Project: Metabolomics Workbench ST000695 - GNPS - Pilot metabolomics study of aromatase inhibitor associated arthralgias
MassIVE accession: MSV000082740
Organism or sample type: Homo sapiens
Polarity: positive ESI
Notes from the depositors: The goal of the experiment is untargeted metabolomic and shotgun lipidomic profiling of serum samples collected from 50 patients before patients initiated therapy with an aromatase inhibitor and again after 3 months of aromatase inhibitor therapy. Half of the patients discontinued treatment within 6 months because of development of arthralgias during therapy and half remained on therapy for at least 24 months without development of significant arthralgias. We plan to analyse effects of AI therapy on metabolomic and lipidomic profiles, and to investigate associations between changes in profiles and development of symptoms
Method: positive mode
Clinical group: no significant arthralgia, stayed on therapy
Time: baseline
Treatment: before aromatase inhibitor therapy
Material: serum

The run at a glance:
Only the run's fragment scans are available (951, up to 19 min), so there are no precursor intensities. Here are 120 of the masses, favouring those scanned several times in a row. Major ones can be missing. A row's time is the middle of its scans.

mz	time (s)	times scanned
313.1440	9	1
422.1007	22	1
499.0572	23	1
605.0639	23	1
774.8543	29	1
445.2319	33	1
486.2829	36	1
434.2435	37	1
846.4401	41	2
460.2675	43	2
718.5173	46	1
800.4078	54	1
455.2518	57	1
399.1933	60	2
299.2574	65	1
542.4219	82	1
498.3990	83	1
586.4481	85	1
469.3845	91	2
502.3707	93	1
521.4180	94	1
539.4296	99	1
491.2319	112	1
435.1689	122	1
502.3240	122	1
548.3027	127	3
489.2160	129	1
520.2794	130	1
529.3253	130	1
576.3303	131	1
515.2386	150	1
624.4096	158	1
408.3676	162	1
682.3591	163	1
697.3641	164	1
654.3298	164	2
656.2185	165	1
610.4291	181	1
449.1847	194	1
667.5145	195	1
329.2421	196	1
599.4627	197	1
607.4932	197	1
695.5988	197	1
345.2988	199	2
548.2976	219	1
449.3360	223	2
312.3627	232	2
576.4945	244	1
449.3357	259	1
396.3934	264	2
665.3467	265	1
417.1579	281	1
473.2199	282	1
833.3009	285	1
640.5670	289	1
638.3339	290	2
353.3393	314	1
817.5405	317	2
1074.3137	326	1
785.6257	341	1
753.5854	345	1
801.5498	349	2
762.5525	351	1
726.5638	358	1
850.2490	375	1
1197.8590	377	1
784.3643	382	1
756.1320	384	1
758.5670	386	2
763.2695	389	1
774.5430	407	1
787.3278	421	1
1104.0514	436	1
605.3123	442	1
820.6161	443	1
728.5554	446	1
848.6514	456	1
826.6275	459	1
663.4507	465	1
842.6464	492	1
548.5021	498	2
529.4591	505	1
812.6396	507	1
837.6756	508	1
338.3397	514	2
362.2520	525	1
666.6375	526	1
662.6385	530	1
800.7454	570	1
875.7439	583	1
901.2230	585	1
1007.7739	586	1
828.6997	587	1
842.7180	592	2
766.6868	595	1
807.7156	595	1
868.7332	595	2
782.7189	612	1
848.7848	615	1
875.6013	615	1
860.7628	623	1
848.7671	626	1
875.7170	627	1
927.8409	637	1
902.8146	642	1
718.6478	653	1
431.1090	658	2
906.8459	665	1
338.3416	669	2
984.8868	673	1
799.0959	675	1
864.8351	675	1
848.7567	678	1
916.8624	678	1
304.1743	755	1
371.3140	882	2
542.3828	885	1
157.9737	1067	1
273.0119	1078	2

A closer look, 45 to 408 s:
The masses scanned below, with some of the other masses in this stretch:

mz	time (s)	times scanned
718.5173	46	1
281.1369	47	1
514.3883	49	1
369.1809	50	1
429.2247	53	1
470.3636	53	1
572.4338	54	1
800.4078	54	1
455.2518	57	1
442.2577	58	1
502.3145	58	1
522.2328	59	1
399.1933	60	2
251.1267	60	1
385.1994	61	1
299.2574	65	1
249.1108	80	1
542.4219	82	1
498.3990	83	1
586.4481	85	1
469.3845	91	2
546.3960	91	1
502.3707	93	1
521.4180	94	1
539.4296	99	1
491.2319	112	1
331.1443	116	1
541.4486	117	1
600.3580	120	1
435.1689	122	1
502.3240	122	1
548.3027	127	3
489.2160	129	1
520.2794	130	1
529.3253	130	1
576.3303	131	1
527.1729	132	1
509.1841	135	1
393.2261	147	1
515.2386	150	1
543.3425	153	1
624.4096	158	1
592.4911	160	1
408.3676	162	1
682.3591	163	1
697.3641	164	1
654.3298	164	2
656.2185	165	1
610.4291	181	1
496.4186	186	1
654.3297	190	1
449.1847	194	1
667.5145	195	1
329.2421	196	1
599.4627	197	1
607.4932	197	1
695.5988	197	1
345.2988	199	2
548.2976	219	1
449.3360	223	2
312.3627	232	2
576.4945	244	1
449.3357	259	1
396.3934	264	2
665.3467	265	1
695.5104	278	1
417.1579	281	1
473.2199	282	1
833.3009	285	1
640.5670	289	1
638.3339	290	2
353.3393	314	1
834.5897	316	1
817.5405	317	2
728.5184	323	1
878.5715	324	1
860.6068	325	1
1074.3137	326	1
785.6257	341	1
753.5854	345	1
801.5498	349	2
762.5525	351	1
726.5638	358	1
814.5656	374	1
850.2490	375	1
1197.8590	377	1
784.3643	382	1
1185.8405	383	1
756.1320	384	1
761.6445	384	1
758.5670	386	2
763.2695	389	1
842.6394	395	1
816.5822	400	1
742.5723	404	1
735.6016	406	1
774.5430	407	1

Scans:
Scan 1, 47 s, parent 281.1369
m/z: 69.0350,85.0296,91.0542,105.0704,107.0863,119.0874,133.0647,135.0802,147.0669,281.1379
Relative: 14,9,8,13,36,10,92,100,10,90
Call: Composition C15H21O5+; not identified further.
Annotated peaks:
  m/z 91.0542 C7H7+
  m/z 105.0704 C8H9+
  m/z 107.0863 C8H11+
  m/z 133.0647 C9H9O+
  m/z 135.0802 C9H11O+
  m/z 281.1379 precursor

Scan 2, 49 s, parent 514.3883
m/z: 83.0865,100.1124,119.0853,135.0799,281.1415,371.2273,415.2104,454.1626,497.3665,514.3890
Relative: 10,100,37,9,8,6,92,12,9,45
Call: Fragments with one fitting formula: 119.0853 C9H11+, 100.1124 C6H14N+, 83.0865 C6H11+. No confident formula. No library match.

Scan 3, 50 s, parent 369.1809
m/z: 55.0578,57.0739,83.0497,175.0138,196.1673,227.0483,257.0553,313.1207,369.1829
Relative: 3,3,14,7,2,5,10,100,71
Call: Best ion formula, uncertain: C21H25N2O4+. This scan alone may not settle the call.

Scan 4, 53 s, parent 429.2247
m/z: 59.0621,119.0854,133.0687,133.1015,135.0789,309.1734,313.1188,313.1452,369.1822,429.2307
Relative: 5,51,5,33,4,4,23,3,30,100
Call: Composition C25H33O6+; not identified further. This scan alone may not settle the call.
Annotated peaks:
  m/z 119.0854 C9H11+
  m/z 133.1015 C10H13+
  m/z 313.1452 C19H21O4+
  m/z 429.2307 precursor

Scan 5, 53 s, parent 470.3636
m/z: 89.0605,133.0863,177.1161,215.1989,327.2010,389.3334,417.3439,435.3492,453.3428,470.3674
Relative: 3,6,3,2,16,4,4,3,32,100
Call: Best ion formula, uncertain: C23H52NO8+.
Ranked candidates for C23H48O8 [M+NH4]+:
  0.38 CCCCCCCCCOCCOCCOCCOCCOCCOCCOCCO
  0.62 not listed
Annotated peaks:
  m/z 89.0605 C4H9O2+
  m/z 133.0863 C6H13O3+
  m/z 327.2010 C14H31O8+
  m/z 453.3428 C23H49O8+ loss of NH3
  m/z 470.3674 precursor

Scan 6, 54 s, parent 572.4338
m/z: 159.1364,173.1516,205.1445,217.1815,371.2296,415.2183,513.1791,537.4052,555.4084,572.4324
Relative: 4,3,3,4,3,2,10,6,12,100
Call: Mass differences fit NH3 to 555.4084. No confident formula. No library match.

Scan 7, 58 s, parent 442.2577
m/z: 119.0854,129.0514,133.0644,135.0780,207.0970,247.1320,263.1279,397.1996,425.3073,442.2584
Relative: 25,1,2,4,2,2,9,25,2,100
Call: Best ion formula, uncertain: C26H36NO5+.
Annotated peaks:
  m/z 119.0854 C9H11+
  m/z 133.0644 C9H9O+
  m/z 247.1320 C15H19O3+
  m/z 263.1279 C15H19O4+
  m/z 397.1996 C24H29O5+ loss of C2H7N
  m/z 442.2584 precursor

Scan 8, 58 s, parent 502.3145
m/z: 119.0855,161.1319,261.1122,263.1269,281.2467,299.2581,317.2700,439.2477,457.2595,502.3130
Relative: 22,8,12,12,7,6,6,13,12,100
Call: Mass differences fit C2H7N to 457.2595. Fragments with one fitting formula: 119.0855 C9H11+. No confident formula. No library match.

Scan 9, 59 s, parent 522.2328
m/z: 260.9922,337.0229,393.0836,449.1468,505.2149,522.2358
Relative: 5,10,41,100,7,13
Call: Tentative formulas, best first: C23H40NO10S+ 0.14. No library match.

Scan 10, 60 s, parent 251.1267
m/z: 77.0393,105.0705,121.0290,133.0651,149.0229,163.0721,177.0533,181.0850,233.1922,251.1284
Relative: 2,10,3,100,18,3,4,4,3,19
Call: Ion C14H19O4+, likely [M+H]+ of C14H18O4; structure open.
Annotated peaks:
  m/z 105.0705 C8H9+
  m/z 133.0651 C9H9O+
  m/z 149.0229 C8H5O3+
  m/z 181.0850 C10H13O3+ loss of C4H6O
  m/z 251.1284 precursor

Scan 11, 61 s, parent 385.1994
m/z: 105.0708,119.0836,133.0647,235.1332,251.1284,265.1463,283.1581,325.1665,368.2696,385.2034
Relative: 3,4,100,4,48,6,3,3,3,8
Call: Ion C23H29O5+, likely [M+H]+ of C23H28O5; structure open.
Annotated peaks:
  m/z 133.0647 C9H9O+
  m/z 235.1332 C14H19O3+
  m/z 251.1284 C14H19O4+
  m/z 385.2034 precursor

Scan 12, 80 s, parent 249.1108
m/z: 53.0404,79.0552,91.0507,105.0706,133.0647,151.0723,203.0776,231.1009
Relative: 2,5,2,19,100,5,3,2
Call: Composition C14H17O4+; not identified further.
Annotated peaks:
  m/z 79.0552 C6H7+
  m/z 105.0706 C8H9+
  m/z 133.0647 C9H9O+

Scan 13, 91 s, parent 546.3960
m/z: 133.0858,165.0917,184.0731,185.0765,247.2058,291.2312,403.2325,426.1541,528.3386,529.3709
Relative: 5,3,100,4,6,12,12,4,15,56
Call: Mass differences fit NH3 to 529.3709. No confident formula. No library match.

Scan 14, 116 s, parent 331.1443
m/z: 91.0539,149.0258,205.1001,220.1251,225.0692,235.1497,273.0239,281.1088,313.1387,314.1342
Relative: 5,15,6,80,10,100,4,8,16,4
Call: Tentative formulas, best first: C21H19N2O2+ 0.10. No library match.

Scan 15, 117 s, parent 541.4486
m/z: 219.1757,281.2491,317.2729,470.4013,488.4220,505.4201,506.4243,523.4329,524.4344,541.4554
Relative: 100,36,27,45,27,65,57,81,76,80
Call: No confident formula. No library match.

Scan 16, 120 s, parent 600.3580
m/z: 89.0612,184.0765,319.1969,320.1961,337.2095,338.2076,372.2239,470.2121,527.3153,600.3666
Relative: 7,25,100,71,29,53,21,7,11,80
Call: No confident formula. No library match.

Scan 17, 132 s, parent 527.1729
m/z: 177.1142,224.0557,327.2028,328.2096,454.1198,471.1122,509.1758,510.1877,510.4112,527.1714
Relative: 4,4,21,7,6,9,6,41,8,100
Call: Mass differences fit C4H8 to 471.1122. No confident formula. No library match.

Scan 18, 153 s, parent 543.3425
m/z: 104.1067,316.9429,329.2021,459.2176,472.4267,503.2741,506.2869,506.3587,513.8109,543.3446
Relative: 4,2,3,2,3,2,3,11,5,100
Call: Fragments with one fitting formula: 104.1067 C5H14NO+. Commonly read as 104.1067 (choline), though other structures fit. No confident formula. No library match.

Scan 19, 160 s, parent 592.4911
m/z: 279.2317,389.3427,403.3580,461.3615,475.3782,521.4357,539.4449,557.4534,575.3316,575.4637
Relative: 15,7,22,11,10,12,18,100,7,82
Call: Ion C36H66NO5+, likely [M+NH4]+ of C36H62O5; structure open.
Annotated peaks:
  m/z 279.2317 C18H31O2+
  m/z 389.3427 C26H45O2+
  m/z 403.3580 C27H47O2+
  m/z 461.3615 C29H49O4+
  m/z 475.3782 C30H51O4+
  m/z 521.4357 C36H57O2+
  m/z 539.4449 C36H59O3+ loss of 2 H2O + NH3
  m/z 557.4534 C36H61O4+ loss of H2O + NH3
  m/z 575.4637 C36H63O5+ loss of NH3

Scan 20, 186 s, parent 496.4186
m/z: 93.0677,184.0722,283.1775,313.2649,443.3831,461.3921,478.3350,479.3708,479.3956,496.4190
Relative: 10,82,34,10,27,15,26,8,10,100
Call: Mass differences fit NH3 to 479.3956. No confident formula. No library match.

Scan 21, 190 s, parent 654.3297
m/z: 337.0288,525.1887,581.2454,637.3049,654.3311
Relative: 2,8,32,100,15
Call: Tentatively CC(C)(C)c1ccc(OP2(=O)OCC3(CO2)COP(=O)(Oc2ccc(C(C)(C)C)cc2C(C)(C)C)OC3)c(C(C)(C)C)c1 (C33H50O8P2, [M+NH4]+).
Ranked candidates for C33H50O8P2 [M+NH4]+:
  0.63 CC(C)(C)c1ccc(OP2(=O)OCC3(CO2)COP(=O)(Oc2ccc(C(C)(C)C)cc2C(C)(C)C)OC3)c(C(C)(C)C)c1
  0.37 not listed
Annotated peaks:
  m/z 581.2454 C29H43O8P2+ loss of C4H11N
  m/z 637.3049 C33H51O8P2+ loss of NH3
  m/z 654.3311 precursor

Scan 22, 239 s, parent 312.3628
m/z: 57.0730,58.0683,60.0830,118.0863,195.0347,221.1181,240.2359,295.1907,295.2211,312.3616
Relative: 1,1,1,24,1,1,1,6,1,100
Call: Best ion formula, uncertain: C21H46N+.

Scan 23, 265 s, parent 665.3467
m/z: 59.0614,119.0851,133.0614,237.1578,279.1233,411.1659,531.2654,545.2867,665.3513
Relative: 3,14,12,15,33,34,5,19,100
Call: Fragments with one fitting formula: 119.0851 C9H11+, 59.0614 C2H7N2+. No confident formula. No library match.

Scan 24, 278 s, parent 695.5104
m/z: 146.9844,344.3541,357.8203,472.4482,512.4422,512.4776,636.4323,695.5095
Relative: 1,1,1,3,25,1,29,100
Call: Composition C37H73N2NaO6P+; not identified further. Class: Sphingolipids.
Annotated peaks:
  m/z 146.9844 C4H4O4P+
  m/z 472.4482 C30H59NNaO+
  m/z 512.4422 C32H59NNaO2+
  m/z 695.5095 precursor

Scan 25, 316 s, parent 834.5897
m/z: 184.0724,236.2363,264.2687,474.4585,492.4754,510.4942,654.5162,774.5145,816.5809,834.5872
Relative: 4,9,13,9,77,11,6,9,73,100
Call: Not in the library, but it fragments like Hex2Cer 38:1;O2 offset by -84.0939 = -C6H12. Ion C44H84NO13+, neutral C44H83NO13. Likely change: C6H12 fewer (shorter chain). The formula is firmer than the structure.
Annotated peaks:
  m/z 236.2363 C16H30N+
  m/z 264.2687 C18H34N+
  m/z 654.5162 C34H72NO10+
  m/z 834.5872 precursor

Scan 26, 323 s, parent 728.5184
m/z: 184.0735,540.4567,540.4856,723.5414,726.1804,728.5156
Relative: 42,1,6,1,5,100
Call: Lipid: PC 32:3 (C40H74NO8P, [M+H]+).
Annotated peaks:
  m/z 184.0735 C5H15NO4P+
  m/z 728.5156 precursor

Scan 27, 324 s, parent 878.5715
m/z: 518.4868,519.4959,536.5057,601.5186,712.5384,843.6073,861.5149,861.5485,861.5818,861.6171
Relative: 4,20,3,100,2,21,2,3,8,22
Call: Lipid: PI 36:3 (C45H81O13P, [M+NH4]+).
Annotated peaks:
  m/z 601.5186 C39H69O4+

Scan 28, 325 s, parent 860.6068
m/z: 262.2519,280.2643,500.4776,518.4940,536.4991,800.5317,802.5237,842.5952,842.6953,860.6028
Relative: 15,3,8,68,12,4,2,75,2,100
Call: Level 3: C46H85NO13 | [M+H]+ | Hex2Cer 18:2;O2/16:0 or isomer.
Annotated peaks:
  m/z 262.2519 C18H32N+
  m/z 280.2643 C18H34NO+
  m/z 518.4940 C34H64NO2+
  m/z 842.5952 C46H84NO12+ loss of H2O
  m/z 860.6028 precursor

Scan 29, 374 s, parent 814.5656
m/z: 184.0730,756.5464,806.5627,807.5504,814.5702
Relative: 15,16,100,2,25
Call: Best ion formula, uncertain: C46H82NNaO7P+. This ion alone may not settle the call. Some main peaks are unassigned, so the spectrum may be mixed.

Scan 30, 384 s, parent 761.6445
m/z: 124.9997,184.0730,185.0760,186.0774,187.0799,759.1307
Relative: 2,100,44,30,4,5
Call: Ion C43H90N2O6P+, likely [M+H]+ of C43H89N2O6P; structure open.
Annotated peaks:
  m/z 184.0730 C5H15NO4P+

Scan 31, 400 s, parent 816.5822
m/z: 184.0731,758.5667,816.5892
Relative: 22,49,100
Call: Ion C48H83NO7P+, likely [M+H]+ of C48H82NO7P; structure open.
Annotated peaks:
  m/z 184.0731 C5H15NO4P+
  m/z 758.5667 C46H79O6P+•
  m/z 816.5892 precursor

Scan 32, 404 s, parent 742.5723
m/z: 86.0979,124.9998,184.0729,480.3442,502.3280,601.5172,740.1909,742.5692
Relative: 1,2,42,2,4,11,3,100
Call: Lipid: PC O-34:3 (C42H80NO7P, [M+H]+).
Annotated peaks:
  m/z 184.0729 C5H15NO4P+
  m/z 480.3442 C24H51NO6P+
  m/z 502.3280 C26H49NO6P+
  m/z 601.5172 C39H69O4+
  m/z 742.5692 precursor

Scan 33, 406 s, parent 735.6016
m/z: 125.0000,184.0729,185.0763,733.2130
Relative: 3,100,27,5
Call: Tentative formulas, best first: C40H84N2O7P+ 0.09. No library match.

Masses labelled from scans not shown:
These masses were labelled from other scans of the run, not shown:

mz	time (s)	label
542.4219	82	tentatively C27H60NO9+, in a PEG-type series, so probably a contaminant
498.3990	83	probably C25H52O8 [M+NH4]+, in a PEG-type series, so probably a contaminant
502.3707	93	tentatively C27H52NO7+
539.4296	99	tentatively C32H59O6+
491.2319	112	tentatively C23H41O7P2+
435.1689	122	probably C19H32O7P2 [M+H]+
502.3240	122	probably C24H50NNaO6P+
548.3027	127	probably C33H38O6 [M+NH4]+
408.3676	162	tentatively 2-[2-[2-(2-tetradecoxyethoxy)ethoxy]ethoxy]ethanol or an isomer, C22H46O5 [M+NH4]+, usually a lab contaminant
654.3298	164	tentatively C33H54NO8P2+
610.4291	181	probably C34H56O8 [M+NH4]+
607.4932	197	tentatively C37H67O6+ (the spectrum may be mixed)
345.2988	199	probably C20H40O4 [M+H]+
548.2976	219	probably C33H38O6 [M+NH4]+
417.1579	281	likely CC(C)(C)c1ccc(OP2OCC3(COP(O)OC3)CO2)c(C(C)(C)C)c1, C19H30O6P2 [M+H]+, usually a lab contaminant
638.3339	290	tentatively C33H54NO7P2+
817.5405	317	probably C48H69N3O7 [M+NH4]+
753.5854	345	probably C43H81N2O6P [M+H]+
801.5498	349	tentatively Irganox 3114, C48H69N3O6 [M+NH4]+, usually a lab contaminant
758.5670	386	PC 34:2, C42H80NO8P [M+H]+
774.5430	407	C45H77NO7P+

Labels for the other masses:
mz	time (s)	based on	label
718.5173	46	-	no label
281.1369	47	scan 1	C15H21O5+
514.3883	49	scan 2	no label
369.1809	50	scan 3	tentatively C21H25N2O4+
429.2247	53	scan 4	probably C25H33O6+
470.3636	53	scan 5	tentatively C23H52NO8+
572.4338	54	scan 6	no label
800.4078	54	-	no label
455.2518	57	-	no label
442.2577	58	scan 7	tentatively C26H36NO5+
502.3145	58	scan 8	no label
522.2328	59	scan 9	no label
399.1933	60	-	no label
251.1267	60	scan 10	probably C14H18O4 [M+H]+
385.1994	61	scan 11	probably C23H28O5 [M+H]+
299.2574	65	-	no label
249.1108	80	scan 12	C14H17O4+
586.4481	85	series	likely a PEG-type polymer or detergent, one of a series with steps of C2H4O
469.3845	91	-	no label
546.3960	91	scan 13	no label
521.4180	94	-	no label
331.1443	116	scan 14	no label
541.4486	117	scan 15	no label
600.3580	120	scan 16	no label
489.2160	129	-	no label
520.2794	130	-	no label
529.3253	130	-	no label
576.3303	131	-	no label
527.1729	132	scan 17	no label
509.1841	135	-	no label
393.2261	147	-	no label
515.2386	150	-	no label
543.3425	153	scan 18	no label
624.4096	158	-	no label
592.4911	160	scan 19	probably C36H62O5 [M+NH4]+
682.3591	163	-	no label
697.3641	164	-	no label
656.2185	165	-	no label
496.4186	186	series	likely a PEG-type polymer or detergent, one of a series with steps of C2H4O
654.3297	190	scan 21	tentatively CC(C)(C)c1ccc(OP2(=O)OCC3(CO2)COP(=O)(Oc2ccc(C(C)(C)C)cc2C(C)(C)C)OC3)c(C(C)(C)C)c1, C33H50O8P2 [M+NH4]+, usually a lab contaminant
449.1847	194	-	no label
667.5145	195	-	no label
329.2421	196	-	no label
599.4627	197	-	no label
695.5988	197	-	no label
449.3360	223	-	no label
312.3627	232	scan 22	tentatively C21H46N+
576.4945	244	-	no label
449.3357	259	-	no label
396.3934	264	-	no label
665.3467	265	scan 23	no label
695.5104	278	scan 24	C37H73N2NaO6P+
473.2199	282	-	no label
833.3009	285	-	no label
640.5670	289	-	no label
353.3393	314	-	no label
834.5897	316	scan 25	C44H84NO13+
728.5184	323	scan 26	PC 32:3, C40H74NO8P [M+H]+
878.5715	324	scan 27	PI 36:3, C45H81O13P [M+NH4]+
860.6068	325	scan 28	tentatively Hex2Cer 18:2;O2/16:0 or an isomer, C46H85NO13 [M+H]+
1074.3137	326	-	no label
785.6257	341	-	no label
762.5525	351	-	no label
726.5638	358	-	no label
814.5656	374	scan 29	tentatively C46H82NNaO7P+ (the spectrum may be mixed)
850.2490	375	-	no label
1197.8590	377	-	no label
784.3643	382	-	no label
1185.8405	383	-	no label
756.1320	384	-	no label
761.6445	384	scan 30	probably C43H89N2O6P [M+H]+
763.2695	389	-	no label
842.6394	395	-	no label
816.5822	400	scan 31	probably C48H82NO7P [M+H]+
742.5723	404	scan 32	PC O-34:3, C42H80NO7P [M+H]+
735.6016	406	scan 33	no label